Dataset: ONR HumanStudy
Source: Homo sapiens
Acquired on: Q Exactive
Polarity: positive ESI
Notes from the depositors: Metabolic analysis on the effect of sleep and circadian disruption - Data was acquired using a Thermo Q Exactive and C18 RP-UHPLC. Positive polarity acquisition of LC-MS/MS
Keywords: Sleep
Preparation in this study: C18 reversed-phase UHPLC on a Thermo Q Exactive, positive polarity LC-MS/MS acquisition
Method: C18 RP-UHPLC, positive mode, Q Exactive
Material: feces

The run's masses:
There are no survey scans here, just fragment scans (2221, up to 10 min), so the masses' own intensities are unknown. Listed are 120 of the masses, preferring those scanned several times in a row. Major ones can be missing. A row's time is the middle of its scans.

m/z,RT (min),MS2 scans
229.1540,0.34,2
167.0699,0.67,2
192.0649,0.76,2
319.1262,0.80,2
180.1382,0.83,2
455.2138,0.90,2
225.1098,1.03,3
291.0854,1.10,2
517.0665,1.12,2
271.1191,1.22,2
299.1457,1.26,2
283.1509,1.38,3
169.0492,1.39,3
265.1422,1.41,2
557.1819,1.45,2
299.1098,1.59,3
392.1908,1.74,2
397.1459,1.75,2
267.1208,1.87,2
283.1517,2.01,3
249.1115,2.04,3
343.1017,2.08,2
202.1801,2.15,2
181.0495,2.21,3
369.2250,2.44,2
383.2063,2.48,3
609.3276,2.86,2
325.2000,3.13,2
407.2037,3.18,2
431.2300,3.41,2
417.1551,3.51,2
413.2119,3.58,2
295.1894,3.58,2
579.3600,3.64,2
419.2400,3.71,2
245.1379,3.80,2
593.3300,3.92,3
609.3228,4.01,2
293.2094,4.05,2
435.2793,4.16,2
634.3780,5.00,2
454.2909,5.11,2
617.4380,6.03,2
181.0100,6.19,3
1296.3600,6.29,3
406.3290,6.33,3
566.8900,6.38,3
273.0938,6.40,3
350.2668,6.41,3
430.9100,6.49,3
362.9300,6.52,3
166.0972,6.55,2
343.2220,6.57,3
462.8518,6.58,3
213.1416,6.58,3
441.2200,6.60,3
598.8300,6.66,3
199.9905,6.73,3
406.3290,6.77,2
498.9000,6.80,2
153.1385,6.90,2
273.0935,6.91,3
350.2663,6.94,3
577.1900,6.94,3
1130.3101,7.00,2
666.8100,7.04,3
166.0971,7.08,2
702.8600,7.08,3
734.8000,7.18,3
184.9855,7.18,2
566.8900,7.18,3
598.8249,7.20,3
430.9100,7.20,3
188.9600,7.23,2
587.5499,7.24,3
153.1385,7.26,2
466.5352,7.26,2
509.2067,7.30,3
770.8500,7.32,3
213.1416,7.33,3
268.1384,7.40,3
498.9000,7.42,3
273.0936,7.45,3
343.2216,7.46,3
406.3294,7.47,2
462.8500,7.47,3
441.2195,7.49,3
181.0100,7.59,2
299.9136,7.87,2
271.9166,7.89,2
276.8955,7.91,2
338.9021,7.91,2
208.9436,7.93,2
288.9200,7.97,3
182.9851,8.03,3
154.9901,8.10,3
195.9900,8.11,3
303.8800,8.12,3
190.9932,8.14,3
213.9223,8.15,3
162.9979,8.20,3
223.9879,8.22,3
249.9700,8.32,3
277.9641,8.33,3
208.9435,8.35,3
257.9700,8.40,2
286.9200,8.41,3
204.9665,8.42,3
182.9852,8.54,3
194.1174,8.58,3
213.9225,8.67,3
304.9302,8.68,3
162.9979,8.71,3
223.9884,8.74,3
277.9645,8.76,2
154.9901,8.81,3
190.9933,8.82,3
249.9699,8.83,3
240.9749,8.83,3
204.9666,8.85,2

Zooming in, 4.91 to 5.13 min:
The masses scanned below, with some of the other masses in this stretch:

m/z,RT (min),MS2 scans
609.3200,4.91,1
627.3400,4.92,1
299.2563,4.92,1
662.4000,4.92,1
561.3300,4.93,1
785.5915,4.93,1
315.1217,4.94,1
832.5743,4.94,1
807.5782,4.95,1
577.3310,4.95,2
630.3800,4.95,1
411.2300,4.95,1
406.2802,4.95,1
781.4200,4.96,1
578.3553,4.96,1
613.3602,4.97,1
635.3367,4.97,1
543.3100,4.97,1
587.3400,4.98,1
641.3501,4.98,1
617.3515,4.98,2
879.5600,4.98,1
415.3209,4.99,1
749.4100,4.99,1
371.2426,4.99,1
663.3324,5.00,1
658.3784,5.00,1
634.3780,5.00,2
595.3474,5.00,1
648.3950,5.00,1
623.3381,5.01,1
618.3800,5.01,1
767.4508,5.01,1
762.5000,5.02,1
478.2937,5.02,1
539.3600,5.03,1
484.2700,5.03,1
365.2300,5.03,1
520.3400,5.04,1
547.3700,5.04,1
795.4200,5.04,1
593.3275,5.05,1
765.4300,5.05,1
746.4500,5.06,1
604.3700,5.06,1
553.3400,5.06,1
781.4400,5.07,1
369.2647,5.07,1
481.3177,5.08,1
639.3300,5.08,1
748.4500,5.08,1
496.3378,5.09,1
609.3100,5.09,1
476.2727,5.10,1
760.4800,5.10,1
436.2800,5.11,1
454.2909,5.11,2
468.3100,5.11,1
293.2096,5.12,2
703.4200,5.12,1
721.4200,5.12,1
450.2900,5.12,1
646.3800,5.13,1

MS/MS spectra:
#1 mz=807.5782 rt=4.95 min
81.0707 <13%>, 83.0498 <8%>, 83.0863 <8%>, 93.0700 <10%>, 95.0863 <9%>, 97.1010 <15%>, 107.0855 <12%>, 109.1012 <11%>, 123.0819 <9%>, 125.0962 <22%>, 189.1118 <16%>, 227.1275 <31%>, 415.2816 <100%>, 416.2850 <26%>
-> Ion formula probably C48H80NaO8+. This ion alone may not settle the call. Estimated probability 0.69.

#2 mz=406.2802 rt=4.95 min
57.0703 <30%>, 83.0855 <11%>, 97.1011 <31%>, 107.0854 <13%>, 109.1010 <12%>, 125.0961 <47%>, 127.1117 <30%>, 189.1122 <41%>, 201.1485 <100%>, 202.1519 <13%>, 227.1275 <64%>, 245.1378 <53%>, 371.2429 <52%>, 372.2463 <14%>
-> Precursor loses H2O + NH3 to 371.2429. Ion formula probably C20H40NO7+.

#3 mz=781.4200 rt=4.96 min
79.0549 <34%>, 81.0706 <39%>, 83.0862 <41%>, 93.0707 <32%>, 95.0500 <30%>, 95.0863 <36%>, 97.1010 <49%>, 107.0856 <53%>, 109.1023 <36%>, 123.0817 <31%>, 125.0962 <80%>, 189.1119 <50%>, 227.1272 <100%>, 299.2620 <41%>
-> Small ions: 107.0856 C8H11+, 97.1010 C7H13+, 95.0863 C7H11+, 83.0862 C6H11+, 81.0706 C6H9+. No confident formula. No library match.

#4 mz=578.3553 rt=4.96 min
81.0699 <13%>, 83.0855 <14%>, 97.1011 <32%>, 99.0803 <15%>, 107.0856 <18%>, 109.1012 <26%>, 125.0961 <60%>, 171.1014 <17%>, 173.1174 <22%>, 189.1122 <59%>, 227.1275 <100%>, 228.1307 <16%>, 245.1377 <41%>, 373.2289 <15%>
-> Small ions: 109.1012 C8H13+, 107.0856 C8H11+, 97.1011 C7H13+, 83.0855 C6H11+, 81.0699 C6H9+. No confident formula. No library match.

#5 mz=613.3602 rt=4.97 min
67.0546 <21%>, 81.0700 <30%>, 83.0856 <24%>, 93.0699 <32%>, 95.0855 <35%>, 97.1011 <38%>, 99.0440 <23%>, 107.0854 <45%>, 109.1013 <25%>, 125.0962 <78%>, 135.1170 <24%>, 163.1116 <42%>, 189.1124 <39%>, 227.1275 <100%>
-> Likely formula C32H52O11 ([M+H]+, ion C32H53O11+). Estimated probability 0.89.

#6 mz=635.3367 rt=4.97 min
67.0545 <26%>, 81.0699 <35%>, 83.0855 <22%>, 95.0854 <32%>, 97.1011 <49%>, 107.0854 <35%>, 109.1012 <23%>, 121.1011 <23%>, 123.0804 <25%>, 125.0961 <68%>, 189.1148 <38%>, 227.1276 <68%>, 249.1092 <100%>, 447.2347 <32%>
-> Ion formula probably C32H52NaO11+. This ion alone may not settle the call. Estimated probability 0.65.

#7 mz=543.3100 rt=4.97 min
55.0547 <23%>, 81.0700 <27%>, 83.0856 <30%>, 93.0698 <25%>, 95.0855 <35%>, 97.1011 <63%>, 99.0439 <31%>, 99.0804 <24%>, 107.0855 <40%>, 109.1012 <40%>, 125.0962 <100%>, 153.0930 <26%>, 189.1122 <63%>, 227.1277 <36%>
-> Small ions: 109.1012 C8H13+, 107.0855 C8H11+, 97.1011 C7H13+, 95.0855 C7H11+, 83.0856 C6H11+. Tentative formulas, best first: C35H43O5+, score 0.20. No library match.

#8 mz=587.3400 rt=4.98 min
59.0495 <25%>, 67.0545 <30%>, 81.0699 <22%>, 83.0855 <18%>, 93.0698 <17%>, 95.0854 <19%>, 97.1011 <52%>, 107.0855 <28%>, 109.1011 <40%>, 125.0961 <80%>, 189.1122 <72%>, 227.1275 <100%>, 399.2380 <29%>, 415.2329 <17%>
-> Ion formula probably C30H51O11+.

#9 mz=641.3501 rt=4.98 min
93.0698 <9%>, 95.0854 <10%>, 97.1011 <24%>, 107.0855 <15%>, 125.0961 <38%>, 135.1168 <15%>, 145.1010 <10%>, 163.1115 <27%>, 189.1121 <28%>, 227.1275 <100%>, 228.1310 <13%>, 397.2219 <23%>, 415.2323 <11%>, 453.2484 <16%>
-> Ion formula probably C31H54NaO12+. This ion alone may not settle the call. Estimated probability 0.80.

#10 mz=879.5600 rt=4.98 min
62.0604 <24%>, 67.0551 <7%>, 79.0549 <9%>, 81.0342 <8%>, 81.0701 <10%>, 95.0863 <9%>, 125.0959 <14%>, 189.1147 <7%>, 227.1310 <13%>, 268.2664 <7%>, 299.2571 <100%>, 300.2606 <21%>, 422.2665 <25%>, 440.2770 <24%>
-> Small ions: 95.0863 C7H11+, 81.0701 C6H9+, 81.0342 C5H5O+, 79.0549 C6H7+, 62.0604 C2H8NO+. No confident formula. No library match.

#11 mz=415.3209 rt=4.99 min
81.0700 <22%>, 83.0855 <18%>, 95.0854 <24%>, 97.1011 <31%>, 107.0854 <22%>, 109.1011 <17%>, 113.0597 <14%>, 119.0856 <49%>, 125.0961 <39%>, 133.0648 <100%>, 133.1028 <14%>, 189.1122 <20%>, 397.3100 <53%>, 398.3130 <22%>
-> The ion is C27H43O3+. Estimated probability 1.00. Class: Steroids and steroid derivatives.

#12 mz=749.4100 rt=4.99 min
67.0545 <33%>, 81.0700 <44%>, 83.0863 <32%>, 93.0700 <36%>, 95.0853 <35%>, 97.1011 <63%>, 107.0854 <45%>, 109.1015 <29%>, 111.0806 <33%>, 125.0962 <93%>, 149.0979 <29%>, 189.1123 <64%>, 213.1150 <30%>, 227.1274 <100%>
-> Small ions: 107.0854 C8H11+, 97.1011 C7H13+, 95.0853 C7H11+, 93.0700 C7H9+, 81.0700 C6H9+. No confident formula. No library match.

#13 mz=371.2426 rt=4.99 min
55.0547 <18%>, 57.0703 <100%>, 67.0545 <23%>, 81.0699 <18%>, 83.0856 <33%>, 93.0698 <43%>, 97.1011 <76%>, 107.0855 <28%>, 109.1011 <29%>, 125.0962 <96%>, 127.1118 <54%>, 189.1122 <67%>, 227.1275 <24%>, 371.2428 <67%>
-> Ion formula probably C20H35O6+. Estimated probability 0.88.

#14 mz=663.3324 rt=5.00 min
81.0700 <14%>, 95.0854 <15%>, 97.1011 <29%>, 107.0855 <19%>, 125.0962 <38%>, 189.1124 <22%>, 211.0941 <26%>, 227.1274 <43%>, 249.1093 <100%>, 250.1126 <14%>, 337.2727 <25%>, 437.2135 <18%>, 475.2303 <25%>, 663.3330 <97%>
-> Small ions: 107.0855 C8H11+, 97.1011 C7H13+, 95.0854 C7H11+, 81.0700 C6H9+. No confident formula. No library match.

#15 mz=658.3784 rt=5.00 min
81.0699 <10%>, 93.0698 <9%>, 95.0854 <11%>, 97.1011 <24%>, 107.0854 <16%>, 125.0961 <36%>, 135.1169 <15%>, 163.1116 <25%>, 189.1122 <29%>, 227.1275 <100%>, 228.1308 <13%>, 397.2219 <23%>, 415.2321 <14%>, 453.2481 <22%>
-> Small ions: 135.1169 C10H15+, 107.0854 C8H11+, 97.1011 C7H13+, 95.0854 C7H11+, 81.0699 C6H9+. Tentative formulas, best first: C33H56NO12+, score 0.20. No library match.

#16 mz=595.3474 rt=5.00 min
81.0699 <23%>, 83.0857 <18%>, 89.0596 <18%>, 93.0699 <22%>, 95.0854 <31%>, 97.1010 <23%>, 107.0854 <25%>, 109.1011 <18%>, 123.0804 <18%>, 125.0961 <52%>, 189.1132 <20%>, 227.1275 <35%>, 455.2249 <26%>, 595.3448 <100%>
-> Appears at about the same time as scan 5, and the two masses fit one molecule, C32H52O11, as [M+H]+ there and [M+H-H2O]+ here. So this ion is probably C32H51O10+.

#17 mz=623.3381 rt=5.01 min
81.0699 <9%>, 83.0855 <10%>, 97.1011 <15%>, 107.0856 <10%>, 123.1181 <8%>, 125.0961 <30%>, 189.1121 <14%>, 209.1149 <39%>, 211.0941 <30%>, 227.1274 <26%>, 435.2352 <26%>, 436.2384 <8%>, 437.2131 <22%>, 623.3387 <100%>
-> Likely formula C31H52O11 ([M+Na]+, ion C31H52NaO11+). Estimated probability 0.80.

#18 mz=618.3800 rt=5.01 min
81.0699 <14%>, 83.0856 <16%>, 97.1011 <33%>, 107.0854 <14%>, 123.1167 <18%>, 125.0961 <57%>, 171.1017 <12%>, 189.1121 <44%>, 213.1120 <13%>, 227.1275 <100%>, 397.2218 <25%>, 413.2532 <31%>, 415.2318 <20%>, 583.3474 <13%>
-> Appears at about the same time as scan 17, and together they fit one molecule, C31H52O11, as [M+Na]+ there and [M+NH4]+ here. So this ion is probably C31H56NO11+.

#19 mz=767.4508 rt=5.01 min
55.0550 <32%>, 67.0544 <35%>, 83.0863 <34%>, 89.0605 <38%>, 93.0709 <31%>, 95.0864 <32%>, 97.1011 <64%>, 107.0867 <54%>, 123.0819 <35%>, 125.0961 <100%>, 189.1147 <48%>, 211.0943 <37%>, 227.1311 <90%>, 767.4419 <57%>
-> Small ions: 107.0867 C8H11+, 97.1011 C7H13+, 89.0605 C4H9O2+, 83.0863 C6H11+, 67.0544 C5H7+. Possible markers: 89.0605 (polyethylene glycol unit). No confident formula. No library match.

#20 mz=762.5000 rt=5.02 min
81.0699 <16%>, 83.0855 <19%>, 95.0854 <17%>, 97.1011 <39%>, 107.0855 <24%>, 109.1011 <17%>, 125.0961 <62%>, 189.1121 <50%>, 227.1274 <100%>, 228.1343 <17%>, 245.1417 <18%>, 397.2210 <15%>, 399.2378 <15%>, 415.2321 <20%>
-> Likely formula C39H68O13 ([M+NH4]+, ion C39H72NO13+). Estimated probability 0.71.

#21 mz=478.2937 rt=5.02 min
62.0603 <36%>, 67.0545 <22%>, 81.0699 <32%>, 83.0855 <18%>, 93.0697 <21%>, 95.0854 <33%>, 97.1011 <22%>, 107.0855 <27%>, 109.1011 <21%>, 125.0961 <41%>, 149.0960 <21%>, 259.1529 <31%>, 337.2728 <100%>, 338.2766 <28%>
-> [M+H]+ of LPE 18:2, C23H44NO7P (rule-based lipid annotation).

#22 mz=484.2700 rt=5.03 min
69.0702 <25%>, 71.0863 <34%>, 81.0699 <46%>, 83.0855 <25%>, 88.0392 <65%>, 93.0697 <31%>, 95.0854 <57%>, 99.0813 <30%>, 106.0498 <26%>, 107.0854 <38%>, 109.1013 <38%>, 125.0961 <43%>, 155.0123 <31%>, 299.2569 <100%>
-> A weak lead: LPS 15:0, C21H42NO9P, [M+H]+. A better scan would help confirm this. Estimated probability 0.54.

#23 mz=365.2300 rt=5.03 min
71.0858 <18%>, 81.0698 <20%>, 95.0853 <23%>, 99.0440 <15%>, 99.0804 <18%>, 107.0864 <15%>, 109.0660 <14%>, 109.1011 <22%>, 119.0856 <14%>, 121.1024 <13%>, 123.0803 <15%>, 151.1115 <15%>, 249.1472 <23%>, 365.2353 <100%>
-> Small ions: 109.1011 C8H13+, 107.0864 C8H11+, 95.0853 C7H11+, 81.0698 C6H9+, 71.0858 C5H11+. Tentative formulas, best first: C21H33O5+, score 0.15. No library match. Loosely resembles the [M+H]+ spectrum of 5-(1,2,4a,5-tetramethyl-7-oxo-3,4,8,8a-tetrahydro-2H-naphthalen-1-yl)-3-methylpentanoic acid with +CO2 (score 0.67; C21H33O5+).

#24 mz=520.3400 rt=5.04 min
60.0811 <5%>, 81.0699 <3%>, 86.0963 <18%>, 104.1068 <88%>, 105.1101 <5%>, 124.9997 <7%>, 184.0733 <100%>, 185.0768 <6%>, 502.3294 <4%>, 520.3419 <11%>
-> Lipid: LPC 18:2 (C26H50NO7P, [M+H]+).

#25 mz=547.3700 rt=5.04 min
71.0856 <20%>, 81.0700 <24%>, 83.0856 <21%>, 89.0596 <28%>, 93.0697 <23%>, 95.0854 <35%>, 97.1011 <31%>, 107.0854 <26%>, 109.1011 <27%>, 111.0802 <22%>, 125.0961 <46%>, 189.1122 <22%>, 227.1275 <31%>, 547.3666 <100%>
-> Small ions: 109.1011 C8H13+, 107.0854 C8H11+, 97.1011 C7H13+, 95.0854 C7H11+, 89.0596 C4H9O2+. Possible markers: 89.0596 (polyethylene glycol unit). No confident formula. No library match.

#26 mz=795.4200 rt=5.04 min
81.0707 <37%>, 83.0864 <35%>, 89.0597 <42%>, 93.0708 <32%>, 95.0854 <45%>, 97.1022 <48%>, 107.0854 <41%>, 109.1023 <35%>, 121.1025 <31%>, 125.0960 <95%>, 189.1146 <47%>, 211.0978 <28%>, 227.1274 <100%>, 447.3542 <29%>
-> Small ions: 107.0854 C8H11+, 97.1022 C7H13+, 95.0854 C7H11+, 89.0597 C4H9O2+, 81.0707 C6H9+. Possible markers: 89.0597 (polyethylene glycol unit). No confident formula. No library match.

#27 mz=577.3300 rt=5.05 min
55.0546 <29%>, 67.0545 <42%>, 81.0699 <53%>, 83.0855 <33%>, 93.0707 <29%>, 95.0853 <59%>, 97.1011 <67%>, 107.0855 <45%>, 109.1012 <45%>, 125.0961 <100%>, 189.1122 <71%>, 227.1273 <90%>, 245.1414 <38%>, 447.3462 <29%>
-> Small ions: 109.1012 C8H13+, 107.0855 C8H11+, 97.1011 C7H13+, 95.0853 C7H11+, 81.0699 C6H9+. No confident formula. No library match.

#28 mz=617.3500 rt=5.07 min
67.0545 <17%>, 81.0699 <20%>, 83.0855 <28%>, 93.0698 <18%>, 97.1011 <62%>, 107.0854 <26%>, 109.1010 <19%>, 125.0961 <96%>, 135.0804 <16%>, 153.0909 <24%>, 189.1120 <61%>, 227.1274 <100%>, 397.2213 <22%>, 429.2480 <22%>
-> Ion formula probably C31H53O12+. This ion alone may not settle the call. Estimated probability 0.51.

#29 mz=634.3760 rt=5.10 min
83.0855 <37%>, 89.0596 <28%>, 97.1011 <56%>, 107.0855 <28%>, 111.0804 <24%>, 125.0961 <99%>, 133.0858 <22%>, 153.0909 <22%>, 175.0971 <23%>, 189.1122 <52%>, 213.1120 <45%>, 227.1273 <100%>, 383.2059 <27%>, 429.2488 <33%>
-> Likely formula C31H52O12 ([M+NH4]+, ion C31H56NO12+). Estimated probability 0.85.

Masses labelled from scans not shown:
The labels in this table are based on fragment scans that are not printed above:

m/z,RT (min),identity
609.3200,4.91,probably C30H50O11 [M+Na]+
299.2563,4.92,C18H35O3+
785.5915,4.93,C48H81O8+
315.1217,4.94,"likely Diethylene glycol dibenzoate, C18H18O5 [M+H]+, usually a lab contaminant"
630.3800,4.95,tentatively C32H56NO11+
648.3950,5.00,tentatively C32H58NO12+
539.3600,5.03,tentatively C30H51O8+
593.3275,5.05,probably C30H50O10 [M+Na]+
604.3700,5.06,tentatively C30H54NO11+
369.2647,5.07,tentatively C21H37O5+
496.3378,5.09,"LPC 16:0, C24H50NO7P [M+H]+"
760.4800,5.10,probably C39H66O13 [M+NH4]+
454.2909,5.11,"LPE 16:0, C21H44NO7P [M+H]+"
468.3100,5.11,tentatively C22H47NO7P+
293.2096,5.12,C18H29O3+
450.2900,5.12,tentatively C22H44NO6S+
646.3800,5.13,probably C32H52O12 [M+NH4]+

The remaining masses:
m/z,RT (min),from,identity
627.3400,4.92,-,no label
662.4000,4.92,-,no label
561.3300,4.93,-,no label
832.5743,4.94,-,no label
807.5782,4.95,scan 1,tentatively C48H80NaO8+
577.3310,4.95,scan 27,no label
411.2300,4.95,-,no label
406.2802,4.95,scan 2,tentatively C20H40NO7+
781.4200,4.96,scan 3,no label
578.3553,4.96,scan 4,no label
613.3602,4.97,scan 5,probably C32H52O11 [M+H]+
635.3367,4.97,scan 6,tentatively C32H52NaO11+
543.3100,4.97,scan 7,no label
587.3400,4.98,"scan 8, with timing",probably [M+H]+ of the molecule that gives 609.3200 (C30H50O11)
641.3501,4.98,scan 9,tentatively C31H54NaO12+
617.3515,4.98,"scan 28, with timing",probably [M+H]+ of the molecule that gives 634.3780 (C31H52O12)
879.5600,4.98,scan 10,no label
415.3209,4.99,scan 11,C27H43O3+
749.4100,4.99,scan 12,no label
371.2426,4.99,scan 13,tentatively C20H35O6+
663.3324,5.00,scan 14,no label
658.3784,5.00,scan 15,no label
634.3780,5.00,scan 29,probably C31H52O12 [M+NH4]+
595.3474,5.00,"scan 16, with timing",probably [M+H-H2O]+ of the molecule that gives 613.3602 (C32H52O11)
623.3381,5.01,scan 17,probably C31H52O11 [M+Na]+
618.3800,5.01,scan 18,tentatively C31H56NO11+
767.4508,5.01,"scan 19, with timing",probably [M+Na]+ of the molecule that gives 762.5000 (C39H68O13)
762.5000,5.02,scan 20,probably C39H68O13 [M+NH4]+
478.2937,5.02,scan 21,"LPE 18:2, C23H44NO7P [M+H]+"
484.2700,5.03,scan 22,"tentatively LPS 15:0, C21H42NO9P [M+H]+"
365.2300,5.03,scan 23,no label
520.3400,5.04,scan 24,"LPC 18:2, C26H50NO7P [M+H]+"
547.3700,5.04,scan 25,no label
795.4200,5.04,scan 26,no label
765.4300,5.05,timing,probably [M+Na]+ of the molecule that gives 760.4800 (C39H66O13)
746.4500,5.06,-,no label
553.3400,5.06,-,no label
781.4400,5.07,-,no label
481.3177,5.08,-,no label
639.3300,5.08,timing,probably [M+Na]+ of the molecule that gives 634.3780 (C31H52O12)
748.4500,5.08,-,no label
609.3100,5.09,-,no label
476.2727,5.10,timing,probably [M+Na]+ of the molecule that gives 454.2909 (LPE 16:0)
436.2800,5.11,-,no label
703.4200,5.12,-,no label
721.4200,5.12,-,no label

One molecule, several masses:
- At 4.91 min, 2 masses probably come from one molecule, C30H50O11: 609.3200 [M+Na]+ and 587.3400 [M+H]+.
- At 4.97 min, 2 masses probably come from one molecule, C32H52O11: 613.3602 [M+H]+ and 595.3474 [M+H-H2O]+.
- At 5.00 min, 3 masses probably come from one molecule, C31H52O12: 634.3780 [M+NH4]+, 617.3515 [M+H]+ and 639.3300 [M+Na]+.
- At 5.02 min, 2 masses probably come from one molecule, C39H68O13: 762.5000 [M+NH4]+ and 767.4508 [M+Na]+.
- At 5.10 min, 2 masses probably come from one molecule, C39H66O13: 760.4800 [M+NH4]+ and 765.4300 [M+Na]+.
- At 5.11 min, 2 masses probably come from one molecule, LPE 16:0 (C21H44NO7P): 454.2909 [M+H]+ and 476.2727 [M+Na]+.